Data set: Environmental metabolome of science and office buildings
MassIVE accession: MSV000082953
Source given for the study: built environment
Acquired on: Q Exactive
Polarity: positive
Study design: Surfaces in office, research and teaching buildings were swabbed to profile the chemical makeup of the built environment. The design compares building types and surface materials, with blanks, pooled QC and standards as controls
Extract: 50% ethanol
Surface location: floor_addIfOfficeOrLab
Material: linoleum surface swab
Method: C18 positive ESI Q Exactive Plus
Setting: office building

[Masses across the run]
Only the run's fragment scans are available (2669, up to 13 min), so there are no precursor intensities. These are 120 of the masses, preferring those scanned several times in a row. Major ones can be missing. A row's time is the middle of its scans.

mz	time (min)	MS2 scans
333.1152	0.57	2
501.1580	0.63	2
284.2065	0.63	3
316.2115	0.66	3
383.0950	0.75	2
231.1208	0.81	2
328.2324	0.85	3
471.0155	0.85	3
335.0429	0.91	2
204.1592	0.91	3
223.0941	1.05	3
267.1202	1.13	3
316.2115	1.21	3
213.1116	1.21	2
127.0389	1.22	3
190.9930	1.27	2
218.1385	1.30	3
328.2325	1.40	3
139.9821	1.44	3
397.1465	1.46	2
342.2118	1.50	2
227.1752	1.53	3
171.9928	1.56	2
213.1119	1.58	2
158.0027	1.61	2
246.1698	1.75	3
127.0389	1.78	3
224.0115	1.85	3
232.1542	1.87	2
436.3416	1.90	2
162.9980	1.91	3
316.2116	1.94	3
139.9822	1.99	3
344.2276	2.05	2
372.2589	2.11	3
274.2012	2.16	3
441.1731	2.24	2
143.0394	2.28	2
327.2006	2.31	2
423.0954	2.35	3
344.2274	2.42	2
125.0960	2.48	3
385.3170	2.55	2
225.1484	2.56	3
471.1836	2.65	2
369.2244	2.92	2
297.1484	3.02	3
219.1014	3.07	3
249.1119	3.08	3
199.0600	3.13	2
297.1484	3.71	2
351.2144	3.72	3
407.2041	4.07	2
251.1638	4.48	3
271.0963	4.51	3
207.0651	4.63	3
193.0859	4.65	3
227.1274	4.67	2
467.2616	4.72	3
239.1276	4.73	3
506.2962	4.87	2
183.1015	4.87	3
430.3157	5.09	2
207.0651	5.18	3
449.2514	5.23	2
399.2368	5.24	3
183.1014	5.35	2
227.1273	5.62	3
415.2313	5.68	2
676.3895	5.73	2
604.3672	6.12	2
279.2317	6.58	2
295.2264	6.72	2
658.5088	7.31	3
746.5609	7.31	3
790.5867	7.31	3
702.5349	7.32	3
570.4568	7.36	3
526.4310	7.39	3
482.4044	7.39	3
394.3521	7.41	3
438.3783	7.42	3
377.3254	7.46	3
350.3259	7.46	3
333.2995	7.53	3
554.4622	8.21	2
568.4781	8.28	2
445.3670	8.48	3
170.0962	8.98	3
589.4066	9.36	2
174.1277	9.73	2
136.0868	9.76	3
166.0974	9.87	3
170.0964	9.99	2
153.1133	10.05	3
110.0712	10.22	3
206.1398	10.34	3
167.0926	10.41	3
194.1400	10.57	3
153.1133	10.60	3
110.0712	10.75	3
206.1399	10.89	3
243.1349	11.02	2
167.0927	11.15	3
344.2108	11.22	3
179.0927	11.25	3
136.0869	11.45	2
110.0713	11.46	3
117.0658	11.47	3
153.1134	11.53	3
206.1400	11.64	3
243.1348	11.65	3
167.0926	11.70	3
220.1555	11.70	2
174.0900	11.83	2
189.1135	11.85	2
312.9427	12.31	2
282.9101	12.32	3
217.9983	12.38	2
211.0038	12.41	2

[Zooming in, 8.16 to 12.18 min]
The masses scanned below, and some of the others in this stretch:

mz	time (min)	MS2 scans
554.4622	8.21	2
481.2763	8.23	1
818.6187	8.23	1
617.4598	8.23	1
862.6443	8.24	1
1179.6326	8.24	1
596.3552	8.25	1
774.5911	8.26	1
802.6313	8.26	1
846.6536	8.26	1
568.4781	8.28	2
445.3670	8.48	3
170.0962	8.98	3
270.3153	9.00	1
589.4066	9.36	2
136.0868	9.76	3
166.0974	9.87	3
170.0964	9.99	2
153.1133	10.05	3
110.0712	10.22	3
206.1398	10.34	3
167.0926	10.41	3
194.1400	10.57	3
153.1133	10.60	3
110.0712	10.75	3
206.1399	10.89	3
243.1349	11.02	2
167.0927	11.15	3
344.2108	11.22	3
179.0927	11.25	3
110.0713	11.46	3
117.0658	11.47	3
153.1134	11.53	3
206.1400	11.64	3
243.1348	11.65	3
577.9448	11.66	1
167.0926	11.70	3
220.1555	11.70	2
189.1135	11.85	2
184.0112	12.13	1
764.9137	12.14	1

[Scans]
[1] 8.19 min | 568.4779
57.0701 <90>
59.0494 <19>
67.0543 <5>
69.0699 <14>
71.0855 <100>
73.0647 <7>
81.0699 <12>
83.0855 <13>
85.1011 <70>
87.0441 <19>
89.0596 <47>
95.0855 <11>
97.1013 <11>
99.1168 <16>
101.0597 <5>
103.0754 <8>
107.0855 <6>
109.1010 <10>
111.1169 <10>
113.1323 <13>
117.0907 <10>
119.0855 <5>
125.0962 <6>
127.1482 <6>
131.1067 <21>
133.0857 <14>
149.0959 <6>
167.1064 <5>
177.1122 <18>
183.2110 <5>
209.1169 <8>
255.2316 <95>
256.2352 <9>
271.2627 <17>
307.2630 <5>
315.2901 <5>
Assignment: Ion C30H66NO8+, likely [M+NH4]+ of C30H62O8; structure open. Class: Organooxygen compounds.
Possible structures for C30H62O8 [M+NH4]+ (probability):
- CCCCCCCCCCCCCOCC(C)OCC(C)OCC(C)OCCOCCOCCOCCO (0.20)
- CCCCCCCCCCCCCOCCOCCOCCOCCOCCOCCOCCOC(C)C (0.05)
- none of these (0.75)

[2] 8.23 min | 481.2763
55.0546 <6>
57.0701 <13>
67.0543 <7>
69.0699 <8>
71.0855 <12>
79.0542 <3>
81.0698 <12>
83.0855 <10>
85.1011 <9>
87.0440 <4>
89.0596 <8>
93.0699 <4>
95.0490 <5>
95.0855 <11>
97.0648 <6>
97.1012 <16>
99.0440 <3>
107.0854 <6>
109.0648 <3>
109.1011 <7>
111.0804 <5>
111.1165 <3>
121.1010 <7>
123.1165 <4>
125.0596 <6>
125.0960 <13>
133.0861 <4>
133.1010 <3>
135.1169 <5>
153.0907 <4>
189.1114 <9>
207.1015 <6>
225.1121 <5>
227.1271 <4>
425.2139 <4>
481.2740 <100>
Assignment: Neutral losses: C4H8 to 425.2139. Ion C24H42NaO8+, likely [M+Na]+ of C24H42O8; structure open. Class: Carboxylic acids and derivatives. This ion alone may not settle the call.

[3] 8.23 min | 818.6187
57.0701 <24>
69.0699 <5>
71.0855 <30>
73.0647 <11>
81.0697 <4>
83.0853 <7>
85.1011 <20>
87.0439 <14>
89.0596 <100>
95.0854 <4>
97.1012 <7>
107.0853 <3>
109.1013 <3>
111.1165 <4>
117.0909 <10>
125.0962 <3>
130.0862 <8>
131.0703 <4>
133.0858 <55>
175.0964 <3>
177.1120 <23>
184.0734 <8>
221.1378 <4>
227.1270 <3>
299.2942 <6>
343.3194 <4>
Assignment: [M+NH4]+ of C41H84O14; a weak lead is CCCCCCCCCCCCCCCOCCOCCOCCOCCOCCOCCOCCOCCOCCOCCOCCOCCOCCO or something close to it. Class: Organooxygen compounds.

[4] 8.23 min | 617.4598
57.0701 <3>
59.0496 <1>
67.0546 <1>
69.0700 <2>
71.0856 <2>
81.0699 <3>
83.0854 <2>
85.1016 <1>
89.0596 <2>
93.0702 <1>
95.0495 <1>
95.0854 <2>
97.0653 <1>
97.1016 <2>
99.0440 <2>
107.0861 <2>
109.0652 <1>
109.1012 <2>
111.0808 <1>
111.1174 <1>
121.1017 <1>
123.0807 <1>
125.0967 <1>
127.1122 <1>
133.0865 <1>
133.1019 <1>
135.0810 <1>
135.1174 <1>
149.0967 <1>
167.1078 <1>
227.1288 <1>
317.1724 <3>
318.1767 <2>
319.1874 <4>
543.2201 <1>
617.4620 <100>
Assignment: By mass alone: 109.1012 C8H13+, 89.0596 C4H9O2+, 81.0699 C6H9+, 69.0700 C5H9+, 57.0701 C4H9+. Formula: undetermined. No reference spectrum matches.

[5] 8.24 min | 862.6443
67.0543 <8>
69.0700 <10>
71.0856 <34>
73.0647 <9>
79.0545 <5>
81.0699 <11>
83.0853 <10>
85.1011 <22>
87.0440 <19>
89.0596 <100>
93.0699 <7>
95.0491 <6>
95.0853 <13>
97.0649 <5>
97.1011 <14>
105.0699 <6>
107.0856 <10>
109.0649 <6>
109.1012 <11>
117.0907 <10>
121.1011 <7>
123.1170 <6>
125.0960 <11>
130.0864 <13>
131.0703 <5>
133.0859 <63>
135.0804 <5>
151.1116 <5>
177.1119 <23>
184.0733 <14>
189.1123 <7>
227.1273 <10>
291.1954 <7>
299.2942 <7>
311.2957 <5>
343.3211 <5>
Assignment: Assigned product ions: 133.0859 C6H13O3+, 89.0596 C4H9O2+. Tentative composition C43H92NO15+.
Possible structures for C43H88O15 [M+NH4]+ (probability):
- CCCCCCCCCCCCCCCOCCOCCOCCOCCOCCOCCOCCOCCOCCOCCOCCOCCOCCOCCO (0.49)
- none of these (0.51)

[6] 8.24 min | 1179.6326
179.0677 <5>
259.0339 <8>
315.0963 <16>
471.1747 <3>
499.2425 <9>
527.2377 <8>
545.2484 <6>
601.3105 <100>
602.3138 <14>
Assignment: Tentative composition C56H102NaO20P2+. This ion alone may not settle the call. Some main peaks are unassigned, so the spectrum may be mixed.

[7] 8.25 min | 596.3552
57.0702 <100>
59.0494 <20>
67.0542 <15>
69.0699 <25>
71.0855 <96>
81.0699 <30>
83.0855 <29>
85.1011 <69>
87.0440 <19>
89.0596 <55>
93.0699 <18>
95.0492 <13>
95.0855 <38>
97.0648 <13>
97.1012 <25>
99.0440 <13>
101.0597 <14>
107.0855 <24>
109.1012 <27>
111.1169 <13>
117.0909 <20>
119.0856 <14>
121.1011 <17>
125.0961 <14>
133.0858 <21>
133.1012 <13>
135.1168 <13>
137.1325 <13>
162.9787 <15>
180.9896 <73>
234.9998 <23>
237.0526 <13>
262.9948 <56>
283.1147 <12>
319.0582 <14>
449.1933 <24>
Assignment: By mass alone: 95.0855 C7H11+, 89.0596 C4H9O2+, 85.1011 C6H13+, 71.0855 C5H11+, 57.0702 C4H9+. Tentative formulas, best first: C28H55NO10P+ 0.49; C33H51NNaO7+ 0.13. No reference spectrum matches.

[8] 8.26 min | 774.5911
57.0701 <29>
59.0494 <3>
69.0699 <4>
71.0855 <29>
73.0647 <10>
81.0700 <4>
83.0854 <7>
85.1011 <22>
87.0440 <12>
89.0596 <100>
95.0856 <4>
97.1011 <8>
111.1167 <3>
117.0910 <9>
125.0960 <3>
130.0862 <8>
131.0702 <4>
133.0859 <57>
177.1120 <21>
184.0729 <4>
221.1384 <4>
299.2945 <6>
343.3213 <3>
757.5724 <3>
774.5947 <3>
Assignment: Assigned product ions: 133.0859 C6H13O3+, 89.0596 C4H9O2+, 71.0855 C5H11+, 57.0701 C4H9+. Ion C39H84NO13+, likely [M+NH4]+ of C39H80O13; structure open.
Possible structures for C39H80O13 [M+NH4]+ (probability):
- CCCCCCCCCCCCCCCOCCOCCOCCOCCOCCOCCOCCOCCOCCOCCOCCOCCO (0.08)
- CCCCCCCCCCCCCOCC(C)OCC(C)OCCOCCOCCOCCOCCOCCOCCOCCOCCOCCO (in silico) (0.03)
- CCCCCCCCCCCCOCC(C)OCC(C)OCC(C)OCCOCCOCCOCCOCCOCCOCCOCCOCCO (in silico) (0.03)
- none of these (0.86)

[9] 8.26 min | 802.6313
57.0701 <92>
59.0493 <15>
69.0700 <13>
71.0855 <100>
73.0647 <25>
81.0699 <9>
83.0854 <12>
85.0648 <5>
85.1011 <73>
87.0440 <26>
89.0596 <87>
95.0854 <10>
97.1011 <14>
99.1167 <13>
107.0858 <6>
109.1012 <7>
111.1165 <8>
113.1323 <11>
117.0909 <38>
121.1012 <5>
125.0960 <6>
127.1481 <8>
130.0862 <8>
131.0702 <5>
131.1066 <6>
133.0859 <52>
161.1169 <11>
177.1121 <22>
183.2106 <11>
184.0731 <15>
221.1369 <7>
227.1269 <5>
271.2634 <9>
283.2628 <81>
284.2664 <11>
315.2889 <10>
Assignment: By mass alone: 133.0859 C6H13O3+, 89.0596 C4H9O2+, 85.1011 C6H13+, 71.0855 C5H11+, 57.0701 C4H9+. Formula: undetermined. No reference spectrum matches.

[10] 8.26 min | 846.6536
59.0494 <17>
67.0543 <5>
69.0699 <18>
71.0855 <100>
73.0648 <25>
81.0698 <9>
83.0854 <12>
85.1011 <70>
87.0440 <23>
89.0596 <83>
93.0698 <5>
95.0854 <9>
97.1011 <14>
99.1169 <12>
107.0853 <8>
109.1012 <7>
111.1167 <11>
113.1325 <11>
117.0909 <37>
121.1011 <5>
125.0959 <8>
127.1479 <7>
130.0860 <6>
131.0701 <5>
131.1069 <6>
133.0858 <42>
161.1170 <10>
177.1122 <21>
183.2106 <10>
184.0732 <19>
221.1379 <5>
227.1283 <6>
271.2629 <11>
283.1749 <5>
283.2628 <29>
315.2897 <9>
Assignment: Fragment formulas: 89.0596 C4H9O2+, 85.1011 C6H13+, 71.0855 C5H11+. Ion C43H92NO14+, likely [M+NH4]+ of C43H88O14; structure open. Class: Organooxygen compounds.
Possible structures for C43H88O14 [M+NH4]+ (probability):
- CCCCCCCCCCCCOCC(C)OCC(C)OCC(C)OCC(C)OCC(C)OCCOCCOCCOCCOCCOCCOCCOCCO (in silico) (0.14)
- none of these (0.86)

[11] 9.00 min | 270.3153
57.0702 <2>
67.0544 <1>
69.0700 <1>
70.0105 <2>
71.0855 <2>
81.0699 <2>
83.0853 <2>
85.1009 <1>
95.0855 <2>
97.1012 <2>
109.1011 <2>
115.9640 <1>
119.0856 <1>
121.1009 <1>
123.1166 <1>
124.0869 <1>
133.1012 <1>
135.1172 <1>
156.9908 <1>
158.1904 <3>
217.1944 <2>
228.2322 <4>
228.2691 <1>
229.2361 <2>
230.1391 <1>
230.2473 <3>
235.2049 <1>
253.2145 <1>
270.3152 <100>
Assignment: Neutral losses: C3H6 to 228.2691. Tentative composition C18H40N+.

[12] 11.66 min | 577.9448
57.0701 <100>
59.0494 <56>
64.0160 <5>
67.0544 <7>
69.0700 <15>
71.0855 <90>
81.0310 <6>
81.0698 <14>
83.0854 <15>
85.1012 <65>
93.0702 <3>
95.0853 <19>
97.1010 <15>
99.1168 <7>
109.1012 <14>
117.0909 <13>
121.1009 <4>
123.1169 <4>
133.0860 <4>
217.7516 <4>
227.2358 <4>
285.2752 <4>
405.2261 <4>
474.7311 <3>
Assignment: By mass alone: 95.0853 C7H11+, 85.1012 C6H13+, 71.0855 C5H11+, 59.0494 C3H7O+, 57.0701 C4H9+. Formula: undetermined. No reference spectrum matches.

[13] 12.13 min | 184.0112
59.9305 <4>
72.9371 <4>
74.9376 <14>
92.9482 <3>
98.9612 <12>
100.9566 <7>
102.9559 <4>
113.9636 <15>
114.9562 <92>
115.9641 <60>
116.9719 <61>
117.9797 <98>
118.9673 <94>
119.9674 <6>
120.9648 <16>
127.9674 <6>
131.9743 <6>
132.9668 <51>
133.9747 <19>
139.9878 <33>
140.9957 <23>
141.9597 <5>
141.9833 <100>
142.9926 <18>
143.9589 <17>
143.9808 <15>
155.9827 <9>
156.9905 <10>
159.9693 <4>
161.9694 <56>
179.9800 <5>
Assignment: Likely inorganic or metal-containing ion.

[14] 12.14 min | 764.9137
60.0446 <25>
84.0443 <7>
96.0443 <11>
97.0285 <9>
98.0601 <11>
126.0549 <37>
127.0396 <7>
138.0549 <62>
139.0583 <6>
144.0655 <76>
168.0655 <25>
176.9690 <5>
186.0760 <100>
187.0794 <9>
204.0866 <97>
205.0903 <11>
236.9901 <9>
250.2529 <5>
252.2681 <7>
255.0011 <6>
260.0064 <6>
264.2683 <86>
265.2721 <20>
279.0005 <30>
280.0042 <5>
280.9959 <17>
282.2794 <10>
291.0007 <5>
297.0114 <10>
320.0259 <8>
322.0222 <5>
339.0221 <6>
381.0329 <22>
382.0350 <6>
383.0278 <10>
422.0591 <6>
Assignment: By mass alone: 168.0655 C8H10NO3+, 144.0655 C6H10NO3+, 138.0549 C7H8NO2+, 126.0549 C6H8NO2+, 60.0446 C2H6NO+. Formula: undetermined. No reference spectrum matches.

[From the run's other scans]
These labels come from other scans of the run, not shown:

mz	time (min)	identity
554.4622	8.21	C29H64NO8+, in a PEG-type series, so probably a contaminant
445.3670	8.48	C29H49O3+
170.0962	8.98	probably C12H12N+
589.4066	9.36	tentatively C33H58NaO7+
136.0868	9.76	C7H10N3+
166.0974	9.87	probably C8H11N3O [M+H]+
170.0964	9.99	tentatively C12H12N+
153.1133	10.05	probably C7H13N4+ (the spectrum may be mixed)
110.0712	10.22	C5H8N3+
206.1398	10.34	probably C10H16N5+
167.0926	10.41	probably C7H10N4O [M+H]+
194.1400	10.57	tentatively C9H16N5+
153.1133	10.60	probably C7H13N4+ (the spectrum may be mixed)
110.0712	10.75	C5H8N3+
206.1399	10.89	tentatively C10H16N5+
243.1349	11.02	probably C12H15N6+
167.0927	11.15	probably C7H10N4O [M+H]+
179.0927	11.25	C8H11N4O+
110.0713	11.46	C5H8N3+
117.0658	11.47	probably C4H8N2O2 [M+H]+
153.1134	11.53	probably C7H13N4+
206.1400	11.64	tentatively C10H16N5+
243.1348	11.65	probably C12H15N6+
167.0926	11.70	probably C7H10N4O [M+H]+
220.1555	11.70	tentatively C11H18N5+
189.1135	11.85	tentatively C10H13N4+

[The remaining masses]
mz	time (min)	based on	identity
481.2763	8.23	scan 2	probably C24H42O8 [M+Na]+
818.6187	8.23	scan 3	tentatively CCCCCCCCCCCCCCCOCCOCCOCCOCCOCCOCCOCCOCCOCCOCCOCCOCCOCCO or an isomer, C41H84O14 [M+NH4]+, usually a lab contaminant
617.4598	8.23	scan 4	unlabelled
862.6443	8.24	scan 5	tentatively C43H92NO15+, in a PEG-type series, so probably a contaminant
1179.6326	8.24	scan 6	tentatively C56H102NaO20P2+ (the spectrum may be mixed)
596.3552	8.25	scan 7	unlabelled
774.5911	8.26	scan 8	probably C39H80O13 [M+NH4]+, in a PEG-type series, so probably a contaminant
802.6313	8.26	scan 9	unlabelled
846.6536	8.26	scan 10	probably C43H88O14 [M+NH4]+
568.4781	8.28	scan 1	probably C30H62O8 [M+NH4]+
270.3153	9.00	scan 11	tentatively C18H40N+
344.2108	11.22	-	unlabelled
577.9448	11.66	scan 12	unlabelled
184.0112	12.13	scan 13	probably an inorganic or metal-containing ion
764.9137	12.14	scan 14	unlabelled